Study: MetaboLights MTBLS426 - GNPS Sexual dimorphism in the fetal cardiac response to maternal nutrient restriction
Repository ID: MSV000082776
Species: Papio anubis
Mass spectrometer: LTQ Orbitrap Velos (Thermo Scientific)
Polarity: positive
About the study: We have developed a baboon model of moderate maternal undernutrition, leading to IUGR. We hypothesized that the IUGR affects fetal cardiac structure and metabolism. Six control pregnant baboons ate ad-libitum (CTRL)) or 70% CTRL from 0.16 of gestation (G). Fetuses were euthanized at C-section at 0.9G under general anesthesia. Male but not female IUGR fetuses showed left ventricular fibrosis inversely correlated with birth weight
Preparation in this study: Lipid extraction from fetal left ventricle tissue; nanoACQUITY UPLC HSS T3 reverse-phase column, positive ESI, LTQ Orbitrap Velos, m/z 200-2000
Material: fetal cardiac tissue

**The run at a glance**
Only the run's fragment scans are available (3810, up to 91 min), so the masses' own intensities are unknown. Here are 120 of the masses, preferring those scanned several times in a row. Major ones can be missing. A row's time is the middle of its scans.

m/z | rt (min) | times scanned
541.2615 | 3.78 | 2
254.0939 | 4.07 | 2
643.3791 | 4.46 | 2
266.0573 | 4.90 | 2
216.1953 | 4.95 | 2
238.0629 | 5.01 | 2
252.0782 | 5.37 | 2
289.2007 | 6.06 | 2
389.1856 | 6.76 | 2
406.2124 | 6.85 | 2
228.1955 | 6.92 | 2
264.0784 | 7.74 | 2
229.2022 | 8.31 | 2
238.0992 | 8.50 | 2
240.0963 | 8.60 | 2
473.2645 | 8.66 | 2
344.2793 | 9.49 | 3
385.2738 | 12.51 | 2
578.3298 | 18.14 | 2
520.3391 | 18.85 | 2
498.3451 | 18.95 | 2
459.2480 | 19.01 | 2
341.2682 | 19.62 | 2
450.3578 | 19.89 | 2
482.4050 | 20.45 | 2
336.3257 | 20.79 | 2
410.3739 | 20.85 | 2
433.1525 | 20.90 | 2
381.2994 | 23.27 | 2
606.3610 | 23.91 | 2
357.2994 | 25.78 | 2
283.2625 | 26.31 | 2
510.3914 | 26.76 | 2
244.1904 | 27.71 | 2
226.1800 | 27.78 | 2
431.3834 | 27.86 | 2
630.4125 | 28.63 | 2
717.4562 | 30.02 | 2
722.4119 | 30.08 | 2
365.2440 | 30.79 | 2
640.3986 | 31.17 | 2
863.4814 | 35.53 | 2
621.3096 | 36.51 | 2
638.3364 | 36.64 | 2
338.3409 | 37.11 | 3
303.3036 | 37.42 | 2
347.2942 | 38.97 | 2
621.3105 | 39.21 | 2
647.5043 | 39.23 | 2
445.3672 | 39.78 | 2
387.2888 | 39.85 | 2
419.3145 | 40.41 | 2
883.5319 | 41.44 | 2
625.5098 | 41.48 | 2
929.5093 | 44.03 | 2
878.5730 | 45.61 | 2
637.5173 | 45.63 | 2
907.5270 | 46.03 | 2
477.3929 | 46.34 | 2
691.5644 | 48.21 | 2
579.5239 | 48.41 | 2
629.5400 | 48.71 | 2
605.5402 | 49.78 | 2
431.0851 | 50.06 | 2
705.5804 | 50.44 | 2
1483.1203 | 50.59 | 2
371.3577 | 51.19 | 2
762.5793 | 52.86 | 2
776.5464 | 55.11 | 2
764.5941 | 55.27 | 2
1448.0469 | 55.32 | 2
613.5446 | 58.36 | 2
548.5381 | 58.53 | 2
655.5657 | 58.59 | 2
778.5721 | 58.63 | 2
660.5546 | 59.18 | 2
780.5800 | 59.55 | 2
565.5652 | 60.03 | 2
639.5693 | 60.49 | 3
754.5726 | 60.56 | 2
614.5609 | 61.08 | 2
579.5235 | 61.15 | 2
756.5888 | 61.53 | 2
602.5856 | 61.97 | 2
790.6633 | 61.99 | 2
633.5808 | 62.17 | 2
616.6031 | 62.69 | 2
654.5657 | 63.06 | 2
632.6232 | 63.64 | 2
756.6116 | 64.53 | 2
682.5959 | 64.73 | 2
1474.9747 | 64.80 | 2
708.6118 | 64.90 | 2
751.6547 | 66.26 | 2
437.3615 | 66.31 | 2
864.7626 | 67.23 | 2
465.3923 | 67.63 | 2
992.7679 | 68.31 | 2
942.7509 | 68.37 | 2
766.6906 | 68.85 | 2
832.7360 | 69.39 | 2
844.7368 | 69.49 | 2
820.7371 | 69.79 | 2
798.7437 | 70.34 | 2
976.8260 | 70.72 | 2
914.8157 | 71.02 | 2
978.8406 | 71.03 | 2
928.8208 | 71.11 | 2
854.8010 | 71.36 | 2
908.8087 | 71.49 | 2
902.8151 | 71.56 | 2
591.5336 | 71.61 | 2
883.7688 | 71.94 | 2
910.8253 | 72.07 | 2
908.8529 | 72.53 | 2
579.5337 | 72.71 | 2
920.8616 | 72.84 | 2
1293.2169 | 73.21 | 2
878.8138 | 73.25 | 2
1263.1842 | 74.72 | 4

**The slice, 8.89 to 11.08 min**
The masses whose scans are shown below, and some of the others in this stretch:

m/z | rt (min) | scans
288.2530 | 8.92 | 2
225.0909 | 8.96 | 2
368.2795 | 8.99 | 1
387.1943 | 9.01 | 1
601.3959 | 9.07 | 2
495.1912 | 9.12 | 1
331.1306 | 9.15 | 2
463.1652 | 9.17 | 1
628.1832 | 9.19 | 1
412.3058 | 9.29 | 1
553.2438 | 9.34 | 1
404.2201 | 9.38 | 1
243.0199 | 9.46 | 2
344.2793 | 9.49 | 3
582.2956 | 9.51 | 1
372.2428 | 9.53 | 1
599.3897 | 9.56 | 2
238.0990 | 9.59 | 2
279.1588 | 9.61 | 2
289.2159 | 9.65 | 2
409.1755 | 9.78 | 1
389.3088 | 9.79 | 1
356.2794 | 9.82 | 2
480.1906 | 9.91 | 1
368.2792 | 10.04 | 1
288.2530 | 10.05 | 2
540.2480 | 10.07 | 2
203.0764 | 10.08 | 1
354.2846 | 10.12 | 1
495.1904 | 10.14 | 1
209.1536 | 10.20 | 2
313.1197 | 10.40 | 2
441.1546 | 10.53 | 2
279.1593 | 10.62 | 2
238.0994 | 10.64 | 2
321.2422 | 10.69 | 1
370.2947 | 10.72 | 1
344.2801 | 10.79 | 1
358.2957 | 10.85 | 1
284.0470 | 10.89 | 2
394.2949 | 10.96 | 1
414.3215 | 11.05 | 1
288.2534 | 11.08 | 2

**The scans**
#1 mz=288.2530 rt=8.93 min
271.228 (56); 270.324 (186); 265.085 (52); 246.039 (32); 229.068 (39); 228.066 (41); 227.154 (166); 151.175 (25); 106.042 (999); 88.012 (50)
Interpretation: Ion formula probably C16H34NO3+.

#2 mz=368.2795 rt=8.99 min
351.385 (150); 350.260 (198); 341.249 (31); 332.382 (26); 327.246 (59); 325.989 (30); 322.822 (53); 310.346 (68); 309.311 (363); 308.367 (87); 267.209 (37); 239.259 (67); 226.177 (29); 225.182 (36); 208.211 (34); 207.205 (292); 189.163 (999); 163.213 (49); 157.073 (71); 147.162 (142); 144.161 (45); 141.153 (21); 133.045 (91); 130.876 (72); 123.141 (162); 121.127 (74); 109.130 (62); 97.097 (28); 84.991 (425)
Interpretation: Ion formula probably C21H38NO4+. Confidence 0.79.
Annotated peaks:
  m/z 189.163 C14H21+
  m/z 84.991 C3HO3+

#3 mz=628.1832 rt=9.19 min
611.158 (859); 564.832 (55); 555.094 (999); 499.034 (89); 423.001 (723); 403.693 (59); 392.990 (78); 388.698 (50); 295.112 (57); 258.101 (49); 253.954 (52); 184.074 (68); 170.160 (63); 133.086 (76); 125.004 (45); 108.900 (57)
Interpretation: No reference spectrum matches. Ranked ion formulas (unconfirmed): C25H35NNaO16+ 0.39; C20H39NO19P+ 0.17; C22H34N3O18+ 0.16. Losses from the precursor: NH3 to 611.158. By mass alone: 133.086 C6H13O3+.

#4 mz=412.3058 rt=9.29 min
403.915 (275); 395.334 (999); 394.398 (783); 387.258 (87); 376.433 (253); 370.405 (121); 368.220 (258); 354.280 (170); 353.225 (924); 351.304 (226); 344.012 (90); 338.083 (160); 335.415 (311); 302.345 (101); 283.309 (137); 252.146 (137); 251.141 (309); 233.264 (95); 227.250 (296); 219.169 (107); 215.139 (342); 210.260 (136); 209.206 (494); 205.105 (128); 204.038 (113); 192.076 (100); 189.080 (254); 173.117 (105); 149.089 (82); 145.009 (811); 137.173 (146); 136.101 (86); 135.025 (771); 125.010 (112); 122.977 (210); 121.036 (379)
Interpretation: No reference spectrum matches. Formula: undetermined. By mass alone: 173.117 C9H17O3+.

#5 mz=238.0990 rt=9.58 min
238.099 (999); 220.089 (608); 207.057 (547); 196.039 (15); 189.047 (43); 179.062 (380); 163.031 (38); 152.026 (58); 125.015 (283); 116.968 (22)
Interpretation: Neutral formula C13H16ClNO ([M+H]+); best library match Ketamine, SMILES CNC1(c2ccccc2Cl)CCCCC1=O.
Annotated peaks:
  m/z 238.099 precursor
  m/z 220.089 C13H15ClN+
  m/z 207.057 C12H12ClO+
  m/z 189.047 C12H10Cl+
  m/z 179.062 C11H12Cl+
  m/z 163.031 C10H8Cl+
  m/z 152.026 C8H7ClN+
  m/z 125.015 C7H6Cl+ chlorobenzyl

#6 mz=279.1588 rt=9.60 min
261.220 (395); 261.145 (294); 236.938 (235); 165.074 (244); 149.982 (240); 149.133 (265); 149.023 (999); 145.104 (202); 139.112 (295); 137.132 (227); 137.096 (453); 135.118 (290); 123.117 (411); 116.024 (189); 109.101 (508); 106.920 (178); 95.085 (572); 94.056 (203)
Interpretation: Composition C16H23O4+; not identified further. Confidence 0.94.
Annotated peaks:
  m/z 149.133 C11H17+
  m/z 149.023 C8H5O3+
  m/z 139.112 C9H15O+
  m/z 137.132 C10H17+
  m/z 137.096 C9H13O+
  m/z 123.117 C9H15+
  m/z 109.101 C8H13+
  m/z 95.085 C7H11+

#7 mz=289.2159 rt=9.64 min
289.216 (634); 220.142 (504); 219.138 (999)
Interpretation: Ion formula probably C19H29O2+. Confidence 0.89.
Annotated peaks:
  m/z 289.216 precursor
  m/z 219.138 C14H19O2+

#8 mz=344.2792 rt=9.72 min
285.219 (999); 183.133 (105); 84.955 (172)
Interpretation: Ion formula probably C19H38NO4+. Some main peaks are unassigned, so the spectrum may be mixed.

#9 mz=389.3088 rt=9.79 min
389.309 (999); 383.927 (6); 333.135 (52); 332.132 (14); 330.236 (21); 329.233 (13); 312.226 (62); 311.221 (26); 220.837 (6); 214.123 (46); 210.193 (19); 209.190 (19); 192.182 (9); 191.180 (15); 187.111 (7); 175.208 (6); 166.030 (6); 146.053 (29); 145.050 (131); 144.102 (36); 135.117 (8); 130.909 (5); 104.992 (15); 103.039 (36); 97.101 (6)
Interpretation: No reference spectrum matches. Formula: undetermined. Losses from the precursor: C3H9N to 330.236. By mass alone: 144.102 C7H14NO2+, 135.117 C10H15+, 103.039 C4H7O3+.

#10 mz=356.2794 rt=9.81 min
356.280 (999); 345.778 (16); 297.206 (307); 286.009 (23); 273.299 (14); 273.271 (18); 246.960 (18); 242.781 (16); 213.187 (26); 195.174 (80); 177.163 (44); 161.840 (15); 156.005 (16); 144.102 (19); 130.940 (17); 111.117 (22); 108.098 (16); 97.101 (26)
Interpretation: Composition C20H38NO4+; not identified further. Confidence 0.93.
Annotated peaks:
  m/z 356.280 precursor
  m/z 297.206 C17H29O4+
  m/z 195.174 C13H23O+
  m/z 177.163 C13H21+
  m/z 144.102 C7H14NO2+
  m/z 111.117 C8H15+
  m/z 97.101 C7H13+

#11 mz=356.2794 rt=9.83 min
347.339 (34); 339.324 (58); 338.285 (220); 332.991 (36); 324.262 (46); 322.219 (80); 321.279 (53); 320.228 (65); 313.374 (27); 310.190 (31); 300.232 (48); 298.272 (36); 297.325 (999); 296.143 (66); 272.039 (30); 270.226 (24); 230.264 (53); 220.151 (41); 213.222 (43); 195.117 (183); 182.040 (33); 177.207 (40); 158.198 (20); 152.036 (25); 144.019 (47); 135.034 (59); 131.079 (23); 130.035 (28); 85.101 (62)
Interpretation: Ion formula probably C20H38NO4+. Some main peaks are unassigned, so the spectrum may be mixed.

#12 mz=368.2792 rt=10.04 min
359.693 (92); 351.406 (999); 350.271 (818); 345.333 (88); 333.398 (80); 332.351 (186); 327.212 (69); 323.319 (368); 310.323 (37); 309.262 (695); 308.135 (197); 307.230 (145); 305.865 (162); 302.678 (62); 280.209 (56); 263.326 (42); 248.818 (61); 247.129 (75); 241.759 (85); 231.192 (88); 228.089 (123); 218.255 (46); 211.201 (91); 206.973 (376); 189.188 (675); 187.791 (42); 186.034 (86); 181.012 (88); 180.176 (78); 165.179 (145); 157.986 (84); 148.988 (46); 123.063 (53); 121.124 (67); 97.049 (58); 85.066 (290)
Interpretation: Ion formula probably C21H38NO4+. Some main peaks are unassigned, so the spectrum may be mixed.

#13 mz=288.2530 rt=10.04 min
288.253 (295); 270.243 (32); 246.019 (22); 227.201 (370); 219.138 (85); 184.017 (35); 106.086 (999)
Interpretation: Likely Lauryl diethanolamide, CCCCCCCCCCCC(=O)N(CCO)CCO or a close isomer (C16H33NO3, [M+H]+). Confidence 0.83.
Annotated peaks:
  m/z 288.253 precursor
  m/z 227.201 C14H27O2+
  m/z 106.086 C4H12NO2+
Candidates for C16H33NO3 [M+H]+, with the chance of each:
  Lauryl diethanolamide, CCCCCCCCCCCC(=O)N(CCO)CCO: 0.45
  none of these: 0.55

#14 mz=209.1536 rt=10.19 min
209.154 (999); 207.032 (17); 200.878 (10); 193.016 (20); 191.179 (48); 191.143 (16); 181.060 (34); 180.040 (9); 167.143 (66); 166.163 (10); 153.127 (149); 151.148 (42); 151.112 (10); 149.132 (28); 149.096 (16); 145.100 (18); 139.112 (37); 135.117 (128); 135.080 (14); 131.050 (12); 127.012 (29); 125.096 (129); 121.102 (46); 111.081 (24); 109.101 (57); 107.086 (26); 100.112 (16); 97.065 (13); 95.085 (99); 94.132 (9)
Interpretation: Composition C13H21O2+; not identified further. Confidence 0.99.
Annotated peaks:
  m/z 209.154 precursor
  m/z 191.143 C13H19O+
  m/z 167.143 C11H19O+
  m/z 153.127 C10H17O+
  m/z 151.148 C11H19+
  m/z 151.112 C10H15O+
  m/z 149.132 C11H17+
  m/z 149.096 C10H13O+
  m/z 139.112 C9H15O+
  m/z 135.117 C10H15+
  m/z 135.080 C9H11O+
  m/z 125.096 C8H13O+
  m/z 121.102 C9H13+
  m/z 111.081 C7H11O+
  m/z 109.101 C8H13+
  m/z 107.086 C8H11+
  m/z 97.065 C6H9O+
  m/z 95.085 C7H11+

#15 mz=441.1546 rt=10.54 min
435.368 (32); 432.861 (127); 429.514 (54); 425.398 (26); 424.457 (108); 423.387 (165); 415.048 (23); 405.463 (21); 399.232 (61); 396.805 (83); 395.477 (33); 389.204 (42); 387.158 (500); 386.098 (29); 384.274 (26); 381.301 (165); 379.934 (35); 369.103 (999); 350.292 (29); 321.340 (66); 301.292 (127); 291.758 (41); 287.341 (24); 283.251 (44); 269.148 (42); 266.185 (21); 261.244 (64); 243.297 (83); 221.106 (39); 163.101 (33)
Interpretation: Ion formula probably C24H25O8+. This scan alone may not settle the call. Some main peaks are unassigned, so the spectrum may be mixed.

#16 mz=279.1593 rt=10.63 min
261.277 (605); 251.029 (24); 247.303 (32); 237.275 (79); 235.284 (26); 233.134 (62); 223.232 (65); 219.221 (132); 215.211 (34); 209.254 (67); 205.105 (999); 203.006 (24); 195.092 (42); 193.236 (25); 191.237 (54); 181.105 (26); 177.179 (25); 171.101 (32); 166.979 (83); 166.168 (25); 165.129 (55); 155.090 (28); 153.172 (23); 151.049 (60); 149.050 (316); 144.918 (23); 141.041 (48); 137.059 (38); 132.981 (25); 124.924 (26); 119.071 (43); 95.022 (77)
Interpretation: Ion formula probably C16H23O4+. This scan alone may not settle the call. Some main peaks are unassigned, so the spectrum may be mixed.

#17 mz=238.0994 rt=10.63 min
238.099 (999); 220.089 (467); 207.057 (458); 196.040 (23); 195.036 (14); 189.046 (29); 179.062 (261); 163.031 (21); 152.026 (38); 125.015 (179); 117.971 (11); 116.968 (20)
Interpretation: Likely Ketamine, CNC1(c2ccccc2Cl)CCCCC1=O or a close isomer (C13H16ClNO, [M+H]+). Confidence 0.89.
Annotated peaks:
  m/z 238.099 precursor
  m/z 220.089 C13H15ClN+
  m/z 207.057 C12H12ClO+
  m/z 189.046 C12H10Cl+
  m/z 179.062 C11H12Cl+
  m/z 163.031 C10H8Cl+
  m/z 152.026 C8H7ClN+
  m/z 125.015 C7H6Cl+
Candidates for C13H16ClNO [M+H]+, with the chance of each:
  Ketamine, CNC1(c2ccccc2Cl)CCCCC1=O: 0.39
  1-(2-Chloro-N-methylbenzimidoyl)cyclopentanol, CN=C(c1ccccc1Cl)C1(O)CCCC1: 0.10
  1-(2-chlorophenyl)-2-methyliminocyclohexan-1-ol, CN=C1CCCCC1(O)c1ccccc1Cl: 0.05
  none of these: 0.46

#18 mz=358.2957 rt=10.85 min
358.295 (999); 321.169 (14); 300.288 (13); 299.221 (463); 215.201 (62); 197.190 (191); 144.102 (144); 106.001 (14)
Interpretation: Composition C20H40NO4+; not identified further. Confidence 0.99. Class: Fatty Acyls.
Annotated peaks:
  m/z 358.295 precursor
  m/z 299.221 C17H31O4+
  m/z 215.201 C13H27O2+
  m/z 197.190 C13H25O+
  m/z 144.102 C7H14NO2+

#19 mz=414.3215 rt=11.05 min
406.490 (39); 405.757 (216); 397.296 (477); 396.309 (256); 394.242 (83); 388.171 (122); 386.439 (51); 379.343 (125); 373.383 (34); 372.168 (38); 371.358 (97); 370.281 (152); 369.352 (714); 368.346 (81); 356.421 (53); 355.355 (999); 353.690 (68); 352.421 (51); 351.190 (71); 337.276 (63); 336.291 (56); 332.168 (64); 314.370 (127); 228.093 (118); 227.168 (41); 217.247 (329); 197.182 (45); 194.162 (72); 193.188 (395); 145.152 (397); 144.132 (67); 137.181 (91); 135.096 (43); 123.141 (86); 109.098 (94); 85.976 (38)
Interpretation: Ion formula probably C23H44NO5+. This scan alone may not settle the call. Some main peaks are unassigned, so the spectrum may be mixed.

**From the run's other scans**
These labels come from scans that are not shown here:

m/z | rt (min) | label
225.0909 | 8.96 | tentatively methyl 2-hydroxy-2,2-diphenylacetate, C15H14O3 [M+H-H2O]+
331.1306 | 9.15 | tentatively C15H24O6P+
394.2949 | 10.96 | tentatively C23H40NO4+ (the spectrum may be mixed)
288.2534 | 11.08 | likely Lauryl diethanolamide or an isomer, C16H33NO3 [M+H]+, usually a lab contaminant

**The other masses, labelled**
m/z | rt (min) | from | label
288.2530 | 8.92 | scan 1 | tentatively C16H34NO3+
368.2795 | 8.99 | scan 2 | tentatively C21H38NO4+
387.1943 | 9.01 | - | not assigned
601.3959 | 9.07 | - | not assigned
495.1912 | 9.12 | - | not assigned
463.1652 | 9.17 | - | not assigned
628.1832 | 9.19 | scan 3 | not assigned
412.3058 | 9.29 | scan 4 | not assigned
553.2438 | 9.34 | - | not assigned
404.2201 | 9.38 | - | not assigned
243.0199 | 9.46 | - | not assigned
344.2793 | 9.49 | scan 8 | tentatively C19H38NO4+ (the spectrum may be mixed)
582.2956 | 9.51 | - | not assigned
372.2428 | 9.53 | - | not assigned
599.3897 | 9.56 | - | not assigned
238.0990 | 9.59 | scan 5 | putatively Ketamine, C13H16ClNO [M+H]+
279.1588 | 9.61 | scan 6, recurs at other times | C16H23O4+ (perhaps background, or a peak's tail)
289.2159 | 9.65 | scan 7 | tentatively C19H29O2+
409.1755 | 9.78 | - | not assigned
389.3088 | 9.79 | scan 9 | not assigned
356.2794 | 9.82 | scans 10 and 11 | C20H38NO4+
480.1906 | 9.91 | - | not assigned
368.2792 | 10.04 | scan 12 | tentatively C21H38NO4+ (the spectrum may be mixed)
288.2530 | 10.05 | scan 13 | likely Lauryl diethanolamide or an isomer, C16H33NO3 [M+H]+, usually a lab contaminant
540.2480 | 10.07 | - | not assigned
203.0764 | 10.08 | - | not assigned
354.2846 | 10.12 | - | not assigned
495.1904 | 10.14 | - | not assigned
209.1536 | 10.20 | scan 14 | C13H21O2+
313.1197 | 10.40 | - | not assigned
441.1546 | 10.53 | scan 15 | tentatively C24H25O8+ (the spectrum may be mixed)
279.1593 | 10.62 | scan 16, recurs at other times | tentatively C16H23O4+ (the spectrum may be mixed) (perhaps background, or a peak's tail)
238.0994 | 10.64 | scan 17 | likely Ketamine or an isomer, C13H16ClNO [M+H]+
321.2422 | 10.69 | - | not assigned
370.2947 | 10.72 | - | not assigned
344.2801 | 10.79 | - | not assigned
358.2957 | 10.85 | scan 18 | C20H40NO4+
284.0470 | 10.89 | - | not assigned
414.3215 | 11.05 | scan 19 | tentatively C23H44NO5+ (the spectrum may be mixed)